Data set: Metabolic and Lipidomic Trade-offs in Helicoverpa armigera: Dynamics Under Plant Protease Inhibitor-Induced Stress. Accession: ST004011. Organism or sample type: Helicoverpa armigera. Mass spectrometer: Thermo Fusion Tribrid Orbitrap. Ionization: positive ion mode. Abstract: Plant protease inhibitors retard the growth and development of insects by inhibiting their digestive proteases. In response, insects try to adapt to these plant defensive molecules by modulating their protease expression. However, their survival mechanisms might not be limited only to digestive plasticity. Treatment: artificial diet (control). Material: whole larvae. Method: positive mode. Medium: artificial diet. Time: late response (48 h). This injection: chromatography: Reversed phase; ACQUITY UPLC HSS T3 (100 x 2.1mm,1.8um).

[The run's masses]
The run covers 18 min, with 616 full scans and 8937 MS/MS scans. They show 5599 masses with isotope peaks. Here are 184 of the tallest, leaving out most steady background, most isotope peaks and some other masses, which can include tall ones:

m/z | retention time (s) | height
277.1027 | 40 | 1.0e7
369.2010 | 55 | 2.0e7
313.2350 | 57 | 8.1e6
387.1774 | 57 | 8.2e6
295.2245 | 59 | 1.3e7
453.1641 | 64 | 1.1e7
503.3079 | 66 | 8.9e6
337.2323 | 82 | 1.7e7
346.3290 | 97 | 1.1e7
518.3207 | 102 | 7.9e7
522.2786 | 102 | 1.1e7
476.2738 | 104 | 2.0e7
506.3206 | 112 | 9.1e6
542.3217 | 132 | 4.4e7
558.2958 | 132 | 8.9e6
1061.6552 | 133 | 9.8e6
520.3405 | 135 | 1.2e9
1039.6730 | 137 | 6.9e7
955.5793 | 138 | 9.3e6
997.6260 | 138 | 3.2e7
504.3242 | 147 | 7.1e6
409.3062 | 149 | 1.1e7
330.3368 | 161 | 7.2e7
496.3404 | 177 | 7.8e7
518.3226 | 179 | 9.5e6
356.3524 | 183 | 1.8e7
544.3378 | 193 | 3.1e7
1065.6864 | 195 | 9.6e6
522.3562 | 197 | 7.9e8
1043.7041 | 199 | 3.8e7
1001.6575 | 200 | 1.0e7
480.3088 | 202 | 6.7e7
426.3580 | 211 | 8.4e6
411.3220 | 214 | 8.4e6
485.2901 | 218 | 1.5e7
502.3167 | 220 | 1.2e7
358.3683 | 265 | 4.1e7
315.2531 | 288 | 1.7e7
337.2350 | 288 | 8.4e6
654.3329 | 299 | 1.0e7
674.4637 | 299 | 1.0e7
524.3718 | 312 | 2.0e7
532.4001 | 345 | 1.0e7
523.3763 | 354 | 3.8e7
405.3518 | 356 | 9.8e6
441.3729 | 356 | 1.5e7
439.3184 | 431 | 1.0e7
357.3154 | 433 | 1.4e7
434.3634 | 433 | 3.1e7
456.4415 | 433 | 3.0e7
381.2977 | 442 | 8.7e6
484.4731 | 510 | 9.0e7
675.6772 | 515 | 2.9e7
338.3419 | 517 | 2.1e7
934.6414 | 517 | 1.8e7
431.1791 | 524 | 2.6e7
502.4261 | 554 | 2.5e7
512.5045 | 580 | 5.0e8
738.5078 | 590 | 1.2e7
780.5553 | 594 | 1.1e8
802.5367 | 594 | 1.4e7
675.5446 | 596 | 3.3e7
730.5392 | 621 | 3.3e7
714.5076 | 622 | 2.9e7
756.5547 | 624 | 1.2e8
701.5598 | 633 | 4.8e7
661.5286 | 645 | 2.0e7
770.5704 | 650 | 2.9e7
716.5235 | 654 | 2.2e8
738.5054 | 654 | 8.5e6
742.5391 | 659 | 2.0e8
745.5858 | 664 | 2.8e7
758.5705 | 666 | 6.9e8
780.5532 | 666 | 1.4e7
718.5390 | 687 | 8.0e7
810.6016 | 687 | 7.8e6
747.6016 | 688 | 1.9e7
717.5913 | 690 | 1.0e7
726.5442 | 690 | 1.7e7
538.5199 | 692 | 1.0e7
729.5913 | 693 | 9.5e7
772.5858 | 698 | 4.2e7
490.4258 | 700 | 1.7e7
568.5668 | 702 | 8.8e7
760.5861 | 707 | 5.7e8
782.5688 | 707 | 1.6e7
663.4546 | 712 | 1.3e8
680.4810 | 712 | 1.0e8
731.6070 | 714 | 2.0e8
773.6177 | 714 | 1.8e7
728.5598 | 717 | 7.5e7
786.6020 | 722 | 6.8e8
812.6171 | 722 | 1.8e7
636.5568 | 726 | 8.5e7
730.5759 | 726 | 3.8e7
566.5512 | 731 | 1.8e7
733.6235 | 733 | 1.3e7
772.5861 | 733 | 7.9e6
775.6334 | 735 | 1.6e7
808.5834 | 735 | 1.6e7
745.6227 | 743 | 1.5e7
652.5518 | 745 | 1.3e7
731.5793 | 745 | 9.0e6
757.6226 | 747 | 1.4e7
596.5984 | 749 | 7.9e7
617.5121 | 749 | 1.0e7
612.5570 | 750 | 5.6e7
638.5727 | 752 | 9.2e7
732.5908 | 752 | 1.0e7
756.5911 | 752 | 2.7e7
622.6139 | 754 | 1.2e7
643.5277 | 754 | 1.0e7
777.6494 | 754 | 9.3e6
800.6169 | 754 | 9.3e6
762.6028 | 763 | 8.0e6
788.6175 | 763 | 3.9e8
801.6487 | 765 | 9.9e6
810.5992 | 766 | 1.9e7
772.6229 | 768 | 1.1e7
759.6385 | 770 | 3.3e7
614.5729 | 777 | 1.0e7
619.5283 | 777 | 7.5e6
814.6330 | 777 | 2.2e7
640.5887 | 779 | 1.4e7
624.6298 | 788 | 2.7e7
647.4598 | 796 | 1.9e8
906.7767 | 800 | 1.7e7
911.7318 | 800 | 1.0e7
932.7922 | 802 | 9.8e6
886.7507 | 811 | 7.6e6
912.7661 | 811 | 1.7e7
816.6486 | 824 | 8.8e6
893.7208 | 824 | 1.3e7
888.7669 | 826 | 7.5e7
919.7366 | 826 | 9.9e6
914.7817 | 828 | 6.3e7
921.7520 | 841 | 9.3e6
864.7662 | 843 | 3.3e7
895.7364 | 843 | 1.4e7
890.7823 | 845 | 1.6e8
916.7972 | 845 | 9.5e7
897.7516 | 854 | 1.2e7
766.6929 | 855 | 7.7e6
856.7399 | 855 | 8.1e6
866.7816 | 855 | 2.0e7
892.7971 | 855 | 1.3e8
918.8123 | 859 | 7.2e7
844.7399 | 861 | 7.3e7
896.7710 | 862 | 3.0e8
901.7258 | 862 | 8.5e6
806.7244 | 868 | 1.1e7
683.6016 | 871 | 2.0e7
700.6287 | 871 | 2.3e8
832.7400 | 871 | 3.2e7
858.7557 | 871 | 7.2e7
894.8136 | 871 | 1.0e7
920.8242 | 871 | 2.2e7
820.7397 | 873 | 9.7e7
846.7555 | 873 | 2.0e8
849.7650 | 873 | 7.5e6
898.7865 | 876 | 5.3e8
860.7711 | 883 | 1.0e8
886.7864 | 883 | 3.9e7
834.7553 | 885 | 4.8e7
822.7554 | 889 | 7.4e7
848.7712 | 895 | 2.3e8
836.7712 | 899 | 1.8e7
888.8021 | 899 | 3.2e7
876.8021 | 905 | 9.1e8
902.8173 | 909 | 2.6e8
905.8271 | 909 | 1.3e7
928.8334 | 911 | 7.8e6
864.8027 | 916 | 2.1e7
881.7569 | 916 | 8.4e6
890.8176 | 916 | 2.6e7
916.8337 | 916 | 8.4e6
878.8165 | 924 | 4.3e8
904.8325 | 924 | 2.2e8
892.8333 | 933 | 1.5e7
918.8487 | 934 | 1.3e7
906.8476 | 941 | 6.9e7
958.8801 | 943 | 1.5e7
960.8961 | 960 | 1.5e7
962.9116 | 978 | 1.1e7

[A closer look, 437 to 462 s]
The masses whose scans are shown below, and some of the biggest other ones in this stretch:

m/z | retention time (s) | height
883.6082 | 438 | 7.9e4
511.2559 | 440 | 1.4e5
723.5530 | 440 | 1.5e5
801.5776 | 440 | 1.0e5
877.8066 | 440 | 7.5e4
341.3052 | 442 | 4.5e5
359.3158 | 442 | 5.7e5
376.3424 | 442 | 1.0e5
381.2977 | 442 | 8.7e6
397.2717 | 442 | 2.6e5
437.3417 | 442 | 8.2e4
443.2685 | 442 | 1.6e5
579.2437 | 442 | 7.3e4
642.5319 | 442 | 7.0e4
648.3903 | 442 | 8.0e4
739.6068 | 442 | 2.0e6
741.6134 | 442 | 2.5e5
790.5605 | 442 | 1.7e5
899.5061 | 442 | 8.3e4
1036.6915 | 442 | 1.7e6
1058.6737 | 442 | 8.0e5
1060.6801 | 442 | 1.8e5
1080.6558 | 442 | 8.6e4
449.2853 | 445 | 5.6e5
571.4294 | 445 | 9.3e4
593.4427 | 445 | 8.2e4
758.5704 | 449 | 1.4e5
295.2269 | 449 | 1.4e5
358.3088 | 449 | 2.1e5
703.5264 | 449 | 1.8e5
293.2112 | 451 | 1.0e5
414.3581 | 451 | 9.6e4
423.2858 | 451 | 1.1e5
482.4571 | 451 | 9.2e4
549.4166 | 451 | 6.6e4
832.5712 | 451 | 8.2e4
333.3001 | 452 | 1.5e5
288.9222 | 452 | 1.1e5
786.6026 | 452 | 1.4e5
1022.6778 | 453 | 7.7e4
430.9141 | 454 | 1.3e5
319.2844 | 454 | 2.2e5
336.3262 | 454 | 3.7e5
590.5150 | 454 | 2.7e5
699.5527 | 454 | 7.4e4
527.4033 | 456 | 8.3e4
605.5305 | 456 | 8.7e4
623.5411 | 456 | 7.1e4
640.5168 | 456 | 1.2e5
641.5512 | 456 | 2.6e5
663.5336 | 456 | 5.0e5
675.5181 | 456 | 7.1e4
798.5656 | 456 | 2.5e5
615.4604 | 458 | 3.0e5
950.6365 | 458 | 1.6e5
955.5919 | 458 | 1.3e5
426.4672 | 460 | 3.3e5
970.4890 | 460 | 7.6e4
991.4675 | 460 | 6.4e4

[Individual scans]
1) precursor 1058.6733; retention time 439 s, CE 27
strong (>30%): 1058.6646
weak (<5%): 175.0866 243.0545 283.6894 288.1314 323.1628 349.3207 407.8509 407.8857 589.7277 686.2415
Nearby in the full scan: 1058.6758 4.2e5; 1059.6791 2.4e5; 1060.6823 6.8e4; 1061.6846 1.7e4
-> Best ion formula, uncertain: C53H93N7NaO13+.

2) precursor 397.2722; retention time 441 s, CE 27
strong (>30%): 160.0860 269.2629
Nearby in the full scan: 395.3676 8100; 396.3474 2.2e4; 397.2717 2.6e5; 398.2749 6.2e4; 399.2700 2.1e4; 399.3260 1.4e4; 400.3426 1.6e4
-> Best ion formula, uncertain: C21H42KO4+. This ion alone may not settle the call.

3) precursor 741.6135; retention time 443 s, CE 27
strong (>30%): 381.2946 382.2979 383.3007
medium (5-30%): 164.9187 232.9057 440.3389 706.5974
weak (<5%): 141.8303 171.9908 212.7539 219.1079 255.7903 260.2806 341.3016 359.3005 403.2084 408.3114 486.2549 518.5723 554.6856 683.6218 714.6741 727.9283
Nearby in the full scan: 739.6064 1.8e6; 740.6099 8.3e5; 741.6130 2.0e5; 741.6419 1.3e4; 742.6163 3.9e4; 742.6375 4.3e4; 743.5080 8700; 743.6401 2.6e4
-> Best ion formula, uncertain: C42H84NaO8+. What was isolated is the M+2 isotope of that ion.

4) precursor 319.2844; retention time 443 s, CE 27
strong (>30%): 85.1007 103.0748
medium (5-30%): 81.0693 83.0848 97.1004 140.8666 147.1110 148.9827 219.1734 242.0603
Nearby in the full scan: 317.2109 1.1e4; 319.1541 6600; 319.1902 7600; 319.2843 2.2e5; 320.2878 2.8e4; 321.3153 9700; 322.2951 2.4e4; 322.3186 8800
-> C18H39O4+; most likely C18H38O4 as [M+H]+. No structure assigned. Class: Organooxygen compounds.
Candidates for C18H38O4 [M+H]+, with the chance of each:
  1-[2-[2-(2-methoxyethoxy)ethoxy]ethoxy]undecane, CCCCCCCCCCCOCCOCCOCCOC 0.11
  not listed 0.89
Assigned peaks:
  m/z 103.0748 C5H11O2+
  m/z 97.1004 C7H13+
  m/z 85.1007 C6H13+
  m/z 83.0848 C6H11+
  m/z 81.0693 C6H9+

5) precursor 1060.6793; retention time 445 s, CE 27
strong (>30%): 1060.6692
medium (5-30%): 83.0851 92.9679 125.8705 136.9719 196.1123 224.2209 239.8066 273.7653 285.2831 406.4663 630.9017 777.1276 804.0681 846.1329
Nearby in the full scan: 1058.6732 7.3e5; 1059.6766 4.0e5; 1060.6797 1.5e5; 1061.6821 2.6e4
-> Best ion formula, uncertain: C53H93N7NaO13+. What was isolated is the M+2 isotope of that ion.

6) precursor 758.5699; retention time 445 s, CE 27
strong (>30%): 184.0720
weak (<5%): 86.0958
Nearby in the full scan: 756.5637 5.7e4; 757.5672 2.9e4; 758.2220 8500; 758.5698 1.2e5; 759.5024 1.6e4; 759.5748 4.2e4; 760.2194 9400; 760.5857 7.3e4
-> PC 34:2, C42H80NO8P, [M+H]+; phosphatidylcholine by its class-specific fragments.
Assigned peaks:
  m/z 184.0720 C5H15NO4P+

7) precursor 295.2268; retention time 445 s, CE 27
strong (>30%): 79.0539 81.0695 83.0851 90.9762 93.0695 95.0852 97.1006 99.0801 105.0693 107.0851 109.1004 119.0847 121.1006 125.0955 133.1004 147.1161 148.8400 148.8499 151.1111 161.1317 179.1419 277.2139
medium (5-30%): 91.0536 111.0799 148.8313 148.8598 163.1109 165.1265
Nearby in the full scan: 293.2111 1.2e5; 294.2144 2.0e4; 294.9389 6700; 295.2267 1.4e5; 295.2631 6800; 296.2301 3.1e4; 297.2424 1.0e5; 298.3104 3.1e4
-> The ion is C18H31O3+.
Assigned peaks:
  m/z 277.2139 C18H29O2+
  m/z 179.1419 C12H19O+
  m/z 165.1265 C11H17O+
  m/z 163.1109 C11H15O+
  m/z 161.1317 C12H17+
  m/z 151.1111 C10H15O+
  m/z 147.1161 C11H15+
  m/z 133.1004 C10H13+
  m/z 125.0955 C8H13O+
  m/z 121.1006 C9H13+
  m/z 119.0847 C9H11+
  m/z 111.0799 C7H11O+
  m/z 109.1004 C8H13+
  m/z 107.0851 C8H11+
  m/z 105.0693 C8H9+
  m/z 99.0801 C6H11O+
  m/z 97.1006 C7H13+
  m/z 95.0852 C7H11+
  m/z 93.0695 C7H9+
  m/z 91.0536 C7H7+
  m/z 83.0851 C6H11+
  m/z 81.0695 C6H9+
  m/z 79.0539 C6H7+

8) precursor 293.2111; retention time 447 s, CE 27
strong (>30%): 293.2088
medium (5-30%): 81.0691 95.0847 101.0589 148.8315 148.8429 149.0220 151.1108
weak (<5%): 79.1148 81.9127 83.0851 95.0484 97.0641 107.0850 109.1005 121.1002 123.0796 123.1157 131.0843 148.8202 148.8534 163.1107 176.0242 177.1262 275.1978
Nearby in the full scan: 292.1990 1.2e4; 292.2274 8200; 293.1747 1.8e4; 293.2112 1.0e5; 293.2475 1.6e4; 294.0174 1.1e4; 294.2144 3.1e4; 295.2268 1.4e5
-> Best ion formula, uncertain: C18H29O3+.
Assigned peaks:
  m/z 293.2088 C18H29O3+ precursor
  m/z 177.1262 C12H17O+
  m/z 163.1107 C11H15O+
  m/z 151.1108 C10H15O+
  m/z 131.0843 C10H11+
  m/z 123.1157 C9H15+
  m/z 123.0796 C8H11O+
  m/z 121.1002 C9H13+
  m/z 109.1005 C8H13+
  m/z 107.0850 C8H11+
  m/z 101.0589 C5H9O2+
  m/z 97.0641 C6H9O+
  m/z 95.0847 C7H11+
  m/z 95.0484 C6H7O+
  m/z 83.0851 C6H11+
  m/z 81.0691 C6H9+

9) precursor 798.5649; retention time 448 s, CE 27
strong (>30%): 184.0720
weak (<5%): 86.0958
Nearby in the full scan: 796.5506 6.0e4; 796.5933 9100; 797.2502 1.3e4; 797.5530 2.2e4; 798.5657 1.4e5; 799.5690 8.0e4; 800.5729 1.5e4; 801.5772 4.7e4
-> Lipid PC 36:4;O (C44H80NO9P, [M+H]+); chains and positions are not fixed.
Assigned peaks:
  m/z 184.0720 C5H15NO4P+

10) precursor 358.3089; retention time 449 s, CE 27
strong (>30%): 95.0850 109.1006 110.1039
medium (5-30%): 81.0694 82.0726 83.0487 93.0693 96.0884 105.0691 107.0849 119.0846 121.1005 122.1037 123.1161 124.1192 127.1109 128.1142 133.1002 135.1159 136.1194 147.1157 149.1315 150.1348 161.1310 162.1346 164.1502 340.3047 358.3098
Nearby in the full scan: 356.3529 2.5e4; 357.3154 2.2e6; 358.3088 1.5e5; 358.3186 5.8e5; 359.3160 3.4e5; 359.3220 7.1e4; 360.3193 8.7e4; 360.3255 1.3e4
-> Probably FA 22:2 amide, C22H41NO, as [M+Na]+. This ion alone may not settle the call. The spectrum may be mixed.
Assigned peaks:
  m/z 358.3098 C22H41NNaO+ precursor
  m/z 161.1310 C12H17+
  m/z 149.1315 C11H17+
  m/z 147.1157 C11H15+
  m/z 135.1159 C10H15+
  m/z 133.1002 C10H13+
  m/z 127.1109 C8H15O+
  m/z 123.1161 C9H15+
  m/z 121.1005 C9H13+
  m/z 119.0846 C9H11+
  m/z 109.1006 C8H13+
  m/z 107.0849 C8H11+
  m/z 105.0691 C8H9+
  m/z 95.0850 C7H11+
  m/z 93.0693 C7H9+
  m/z 83.0487 C5H7O+
  m/z 81.0694 C6H9+

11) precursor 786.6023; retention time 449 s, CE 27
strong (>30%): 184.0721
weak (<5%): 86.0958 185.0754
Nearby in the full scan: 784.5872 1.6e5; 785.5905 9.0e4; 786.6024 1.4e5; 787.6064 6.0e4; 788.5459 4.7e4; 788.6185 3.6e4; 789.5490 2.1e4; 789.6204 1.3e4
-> [M+H]+ of PC 36:2, C44H84NO8P (rule-based lipid annotation).
Assigned peaks:
  m/z 184.0721 C5H15NO4P+

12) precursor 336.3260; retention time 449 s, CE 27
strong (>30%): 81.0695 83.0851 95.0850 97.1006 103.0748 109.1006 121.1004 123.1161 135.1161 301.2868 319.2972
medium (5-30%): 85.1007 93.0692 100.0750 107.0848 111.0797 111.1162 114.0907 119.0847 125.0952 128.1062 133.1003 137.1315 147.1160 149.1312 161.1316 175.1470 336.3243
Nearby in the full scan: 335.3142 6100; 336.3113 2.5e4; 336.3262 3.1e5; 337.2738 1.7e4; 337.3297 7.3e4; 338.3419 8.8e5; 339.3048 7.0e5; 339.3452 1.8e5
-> C22H42NO+; most likely C22H41NO as [M+H]+. No structure assigned.
Assigned peaks:
  m/z 336.3243 C22H42NO+ precursor
  m/z 319.2972 C22H39O+
  m/z 301.2868 C22H37+
  m/z 175.1470 C13H19+
  m/z 161.1316 C12H17+
  m/z 149.1312 C11H17+
  m/z 147.1160 C11H15+
  m/z 137.1315 C10H17+
  m/z 135.1161 C10H15+
  m/z 133.1003 C10H13+
  m/z 128.1062 C7H14NO+
  m/z 125.0952 C8H13O+
  m/z 123.1161 C9H15+
  m/z 121.1004 C9H13+
  m/z 119.0847 C9H11+
  m/z 114.0907 C6H12NO+
  m/z 111.1162 C8H15+
  m/z 111.0797 C7H11O+
  m/z 109.1006 C8H13+
  m/z 107.0848 C8H11+
  m/z 100.0750 C5H10NO+
  m/z 97.1006 C7H13+
  m/z 95.0850 C7H11+
  m/z 93.0692 C7H9+
  m/z 85.1007 C6H13+
  m/z 83.0851 C6H11+
  m/z 81.0695 C6H9+

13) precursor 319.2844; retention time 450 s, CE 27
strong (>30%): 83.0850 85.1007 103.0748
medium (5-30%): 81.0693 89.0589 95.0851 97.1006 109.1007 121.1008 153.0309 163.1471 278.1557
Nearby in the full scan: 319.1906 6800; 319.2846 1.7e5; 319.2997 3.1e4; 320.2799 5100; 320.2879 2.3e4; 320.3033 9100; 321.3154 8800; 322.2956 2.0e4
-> C18H39O4+; most likely C18H38O4 as [M+H]+. No structure assigned. Class: Organooxygen compounds.
Candidates for C18H38O4 [M+H]+, with the chance of each:
  1-[2-[2-(2-methoxyethoxy)ethoxy]ethoxy]undecane, CCCCCCCCCCCOCCOCCOCCOC 0.11
  not listed 0.89
Assigned peaks:
  m/z 163.1471 C12H19+
  m/z 121.1008 C9H13+
  m/z 109.1007 C8H13+
  m/z 103.0748 C5H11O2+
  m/z 97.1006 C7H13+
  m/z 95.0851 C7H11+
  m/z 85.1007 C6H13+
  m/z 83.0850 C6H11+
  m/z 81.0693 C6H9+

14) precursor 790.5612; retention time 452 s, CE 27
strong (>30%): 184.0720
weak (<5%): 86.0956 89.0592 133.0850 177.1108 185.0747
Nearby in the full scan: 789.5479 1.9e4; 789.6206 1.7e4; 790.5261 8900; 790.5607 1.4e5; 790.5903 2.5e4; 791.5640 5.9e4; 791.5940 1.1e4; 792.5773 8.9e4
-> C42H81NO10P+; most likely C42H80NO10P as [M+H]+. No structure assigned. Class: Glycerophospholipids.
Assigned peaks:
  m/z 184.0720 C5H15NO4P+

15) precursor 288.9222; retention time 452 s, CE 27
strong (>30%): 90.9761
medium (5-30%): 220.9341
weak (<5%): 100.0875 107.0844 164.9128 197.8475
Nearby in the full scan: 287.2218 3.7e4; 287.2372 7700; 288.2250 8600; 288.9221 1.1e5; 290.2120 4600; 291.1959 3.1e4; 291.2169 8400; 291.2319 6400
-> Likely inorganic or metal-containing ion.

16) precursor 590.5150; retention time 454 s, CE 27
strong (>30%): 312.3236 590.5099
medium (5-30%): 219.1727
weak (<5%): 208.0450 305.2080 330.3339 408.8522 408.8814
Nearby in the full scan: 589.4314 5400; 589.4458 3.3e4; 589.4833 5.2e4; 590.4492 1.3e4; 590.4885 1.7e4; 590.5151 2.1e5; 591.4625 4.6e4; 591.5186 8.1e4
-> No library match. Formula candidates: C37H68NO4+ 0.91. Assuming C37H68NO4+: assigned product ions: 312.3236 C20H42NO+, 219.1727 C15H23O+.

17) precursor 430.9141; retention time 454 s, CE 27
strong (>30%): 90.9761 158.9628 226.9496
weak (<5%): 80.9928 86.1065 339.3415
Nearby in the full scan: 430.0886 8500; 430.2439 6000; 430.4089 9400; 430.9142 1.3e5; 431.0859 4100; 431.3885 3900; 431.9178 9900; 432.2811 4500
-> Likely salt cluster ion.

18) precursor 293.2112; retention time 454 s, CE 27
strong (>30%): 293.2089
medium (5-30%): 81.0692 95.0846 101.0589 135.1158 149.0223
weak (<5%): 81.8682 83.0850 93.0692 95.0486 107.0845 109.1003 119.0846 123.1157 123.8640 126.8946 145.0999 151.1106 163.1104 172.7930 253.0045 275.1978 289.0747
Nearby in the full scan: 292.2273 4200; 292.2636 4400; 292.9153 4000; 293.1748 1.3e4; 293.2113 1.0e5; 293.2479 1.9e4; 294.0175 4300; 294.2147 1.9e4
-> The ion is C18H29O3+.
Assigned peaks:
  m/z 293.2089 C18H29O3+ precursor
  m/z 275.1978 C18H27O2+
  m/z 163.1104 C11H15O+
  m/z 151.1106 C10H15O+
  m/z 145.0999 C11H13+
  m/z 135.1158 C10H15+
  m/z 123.1157 C9H15+
  m/z 119.0846 C9H11+
  m/z 109.1003 C8H13+
  m/z 107.0845 C8H11+
  m/z 101.0589 C5H9O2+
  m/z 95.0846 C7H11+
  m/z 95.0486 C6H7O+
  m/z 93.0692 C7H9+
  m/z 83.0850 C6H11+
  m/z 81.0692 C6H9+

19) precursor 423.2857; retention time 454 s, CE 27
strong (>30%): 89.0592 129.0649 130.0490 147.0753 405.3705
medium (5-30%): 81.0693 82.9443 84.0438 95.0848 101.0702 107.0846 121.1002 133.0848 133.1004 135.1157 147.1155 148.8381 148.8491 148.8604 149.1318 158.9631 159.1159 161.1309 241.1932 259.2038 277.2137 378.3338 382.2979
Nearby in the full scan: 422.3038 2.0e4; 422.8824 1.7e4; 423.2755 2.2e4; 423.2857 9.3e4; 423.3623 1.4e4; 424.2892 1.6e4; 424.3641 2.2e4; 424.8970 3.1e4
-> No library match. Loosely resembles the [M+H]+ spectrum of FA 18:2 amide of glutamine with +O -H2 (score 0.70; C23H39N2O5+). Formula candidates: C23H39N2O5+ 0.71. Assuming C23H39N2O5+: assigned product ions: 277.2137 C18H29O2+, 259.2038 C18H27O+, 241.1932 C18H25+, 161.1309 C12H17+, 159.1159 C12H15+, 149.1318 C11H17+, 147.1155 C11H15+, 147.0753 C5H11N2O3+, 135.1157 C10H15+, 133.1004 C10H13+, 130.0490 C5H8NO3+, 129.0649 C5H9N2O2+, 121.1002 C9H13+, 107.0846 C8H11+, 101.0702 C4H9N2O+, 95.0848 C7H11+, 84.0438 C4H6NO+, 81.0693 C6H9+.

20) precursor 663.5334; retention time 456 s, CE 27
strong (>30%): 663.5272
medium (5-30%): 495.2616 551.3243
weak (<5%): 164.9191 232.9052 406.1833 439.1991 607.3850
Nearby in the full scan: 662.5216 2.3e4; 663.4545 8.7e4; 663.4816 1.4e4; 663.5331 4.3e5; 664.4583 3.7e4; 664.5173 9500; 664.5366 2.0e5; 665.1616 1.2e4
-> Best ion formula, uncertain: C42H72NaO4+. This ion alone may not settle the call.

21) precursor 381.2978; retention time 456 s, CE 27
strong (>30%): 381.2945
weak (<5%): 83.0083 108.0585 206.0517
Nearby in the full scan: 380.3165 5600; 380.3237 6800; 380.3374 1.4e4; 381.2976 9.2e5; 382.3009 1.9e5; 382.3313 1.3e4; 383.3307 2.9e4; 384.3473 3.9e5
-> This mass peaks at the same time as that of scan 2, and together they fit one molecule, C21H42O4, as [M+K]+ there and [M+Na]+ here. The ion is then C21H42NaO4+.

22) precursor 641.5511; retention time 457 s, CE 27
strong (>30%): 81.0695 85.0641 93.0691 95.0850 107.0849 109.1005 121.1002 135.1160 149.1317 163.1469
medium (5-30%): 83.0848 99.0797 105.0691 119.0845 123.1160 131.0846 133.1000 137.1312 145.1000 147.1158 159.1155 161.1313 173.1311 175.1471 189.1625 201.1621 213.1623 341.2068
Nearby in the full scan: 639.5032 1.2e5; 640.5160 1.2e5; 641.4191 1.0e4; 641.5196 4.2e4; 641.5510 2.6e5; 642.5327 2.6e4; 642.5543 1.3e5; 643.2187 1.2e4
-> Best ion formula, uncertain: C42H73O4+.
Assigned peaks:
  m/z 213.1623 C16H21+
  m/z 201.1621 C15H21+
  m/z 189.1625 C14H21+
  m/z 175.1471 C13H19+
  m/z 173.1311 C13H17+
  m/z 163.1469 C12H19+
  m/z 161.1313 C12H17+
  m/z 159.1155 C12H15+
  m/z 149.1317 C11H17+
  m/z 147.1158 C11H15+
  m/z 145.1000 C11H13+
  m/z 137.1312 C10H17+
  m/z 135.1160 C10H15+
  m/z 133.1000 C10H13+
  m/z 131.0846 C10H11+
  m/z 123.1160 C9H15+
  m/z 121.1002 C9H13+
  m/z 119.0845 C9H11+
  m/z 109.1005 C8H13+
  m/z 107.0849 C8H11+
  m/z 105.0691 C8H9+
  m/z 99.0797 C6H11O+
  m/z 95.0850 C7H11+
  m/z 93.0691 C7H9+
  m/z 85.0641 C5H9O+
  m/z 83.0848 C6H11+
  m/z 81.0695 C6H9+

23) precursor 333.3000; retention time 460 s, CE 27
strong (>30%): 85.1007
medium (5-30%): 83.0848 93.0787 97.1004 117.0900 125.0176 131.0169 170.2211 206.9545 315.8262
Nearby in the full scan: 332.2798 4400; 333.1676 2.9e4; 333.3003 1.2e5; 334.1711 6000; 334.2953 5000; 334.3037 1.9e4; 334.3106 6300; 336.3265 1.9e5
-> C19H41O4+; most likely C19H40O4 as [M+H]+. No structure assigned.
Candidates for C19H40O4 [M+H]+, with the chance of each:
  1-[1-(1-decoxypropan-2-yloxy)propan-2-yloxy]propan-2-ol, CCCCCCCCCCOCC(C)OCC(C)OCC(C)O 0.07
  2-[2-(2-tridecoxyethoxy)ethoxy]ethanol, CCCCCCCCCCCCCOCCOCCOCCO 0.03
  not listed 0.90
Assigned peaks:
  m/z 117.0900 C6H13O2+
  m/z 97.1004 C7H13+
  m/z 85.1007 C6H13+
  m/z 83.0848 C6H11+

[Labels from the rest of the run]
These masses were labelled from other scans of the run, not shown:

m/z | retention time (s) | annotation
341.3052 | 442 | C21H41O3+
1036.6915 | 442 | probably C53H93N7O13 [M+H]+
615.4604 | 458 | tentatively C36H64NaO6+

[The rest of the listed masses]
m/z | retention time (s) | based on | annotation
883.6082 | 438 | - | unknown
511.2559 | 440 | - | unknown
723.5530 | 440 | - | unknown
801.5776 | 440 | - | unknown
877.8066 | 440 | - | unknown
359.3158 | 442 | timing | probably [M+H]+ of the molecule that gives 381.2977 (C21H42O4)
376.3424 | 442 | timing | probably [M+NH4]+ of the molecule that gives 381.2977 (C21H42O4)
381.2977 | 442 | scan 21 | probably C21H42NaO4+, which with 359.3158, 376.3424, 397.2717 and 739.6068 fits [M+Na]+ of C21H42O4
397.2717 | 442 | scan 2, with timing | probably [M+K]+ of the molecule that gives 381.2977 (C21H42O4)
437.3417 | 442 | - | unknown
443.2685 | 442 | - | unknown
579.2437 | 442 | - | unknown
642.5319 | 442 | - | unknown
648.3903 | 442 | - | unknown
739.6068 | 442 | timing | probably [2M+Na]+ of the molecule that gives 381.2977 (C21H42O4)
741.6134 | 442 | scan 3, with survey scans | probably an isotope peak of 739.6068
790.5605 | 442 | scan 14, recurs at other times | probably C42H80NO10P [M+H]+ (perhaps background, or a peak's tail)
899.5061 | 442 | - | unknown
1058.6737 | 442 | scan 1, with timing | probably [M+Na]+ of the molecule that gives 1036.6915 (C53H93N7O13)
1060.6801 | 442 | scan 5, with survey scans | probably an isotope peak of 1058.6737
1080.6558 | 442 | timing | probably [M+2Na-H]+ of the molecule that gives 1036.6915 (C53H93N7O13)
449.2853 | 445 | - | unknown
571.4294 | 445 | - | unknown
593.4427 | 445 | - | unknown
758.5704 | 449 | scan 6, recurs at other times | PC 34:2, C42H80NO8P [M+H]+ (perhaps background, or a peak's tail)
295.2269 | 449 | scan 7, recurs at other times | C18H31O3+ (perhaps background, or a peak's tail)
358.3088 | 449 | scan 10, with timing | probably [M+Na]+ of the molecule that gives 336.3262 (C22H41NO)
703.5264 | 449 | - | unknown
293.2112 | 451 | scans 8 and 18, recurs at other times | tentatively C18H29O3+ (perhaps background, or a peak's tail)
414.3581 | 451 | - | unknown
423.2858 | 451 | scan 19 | unknown
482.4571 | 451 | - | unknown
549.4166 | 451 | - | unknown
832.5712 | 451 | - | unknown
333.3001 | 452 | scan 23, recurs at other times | probably C19H40O4 [M+H]+ (perhaps background, or a peak's tail)
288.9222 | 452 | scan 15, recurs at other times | probably an inorganic or metal-containing ion (perhaps background, or a peak's tail)
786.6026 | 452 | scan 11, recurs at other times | PC 36:2, C44H84NO8P [M+H]+ (perhaps background, or a peak's tail)
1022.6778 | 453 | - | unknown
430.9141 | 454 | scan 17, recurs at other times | probably a salt cluster ion (perhaps background, or a peak's tail)
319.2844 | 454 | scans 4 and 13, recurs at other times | probably C18H38O4 [M+H]+ (perhaps background, or a peak's tail)
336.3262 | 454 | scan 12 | probably C22H41NO [M+H]+
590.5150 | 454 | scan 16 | unknown
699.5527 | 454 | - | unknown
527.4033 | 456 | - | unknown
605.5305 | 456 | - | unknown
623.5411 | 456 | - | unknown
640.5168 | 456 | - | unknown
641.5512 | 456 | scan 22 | tentatively C42H73O4+
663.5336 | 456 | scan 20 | tentatively C42H72NaO4+
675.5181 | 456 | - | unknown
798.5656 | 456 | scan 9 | PC 36:4;O, C44H80NO9P [M+H]+
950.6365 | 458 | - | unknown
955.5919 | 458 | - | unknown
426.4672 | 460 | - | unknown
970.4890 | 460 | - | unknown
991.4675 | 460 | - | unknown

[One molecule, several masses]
- At 442 s, 3 masses probably come from one molecule, C53H93N7O13: 1036.6915 [M+H]+, 1058.6737 [M+Na]+ and 1080.6558 [M+2Na-H]+.
- At 442 s, 5 masses probably come from one molecule, C21H42O4: 381.2977 [M+Na]+, 359.3158 [M+H]+, 376.3424 [M+NH4]+, 397.2717 [M+K]+ and 739.6068 [2M+Na]+.
- At 454 s, 2 masses probably come from one molecule, C22H41NO: 336.3262 [M+H]+ and 358.3088 [M+Na]+.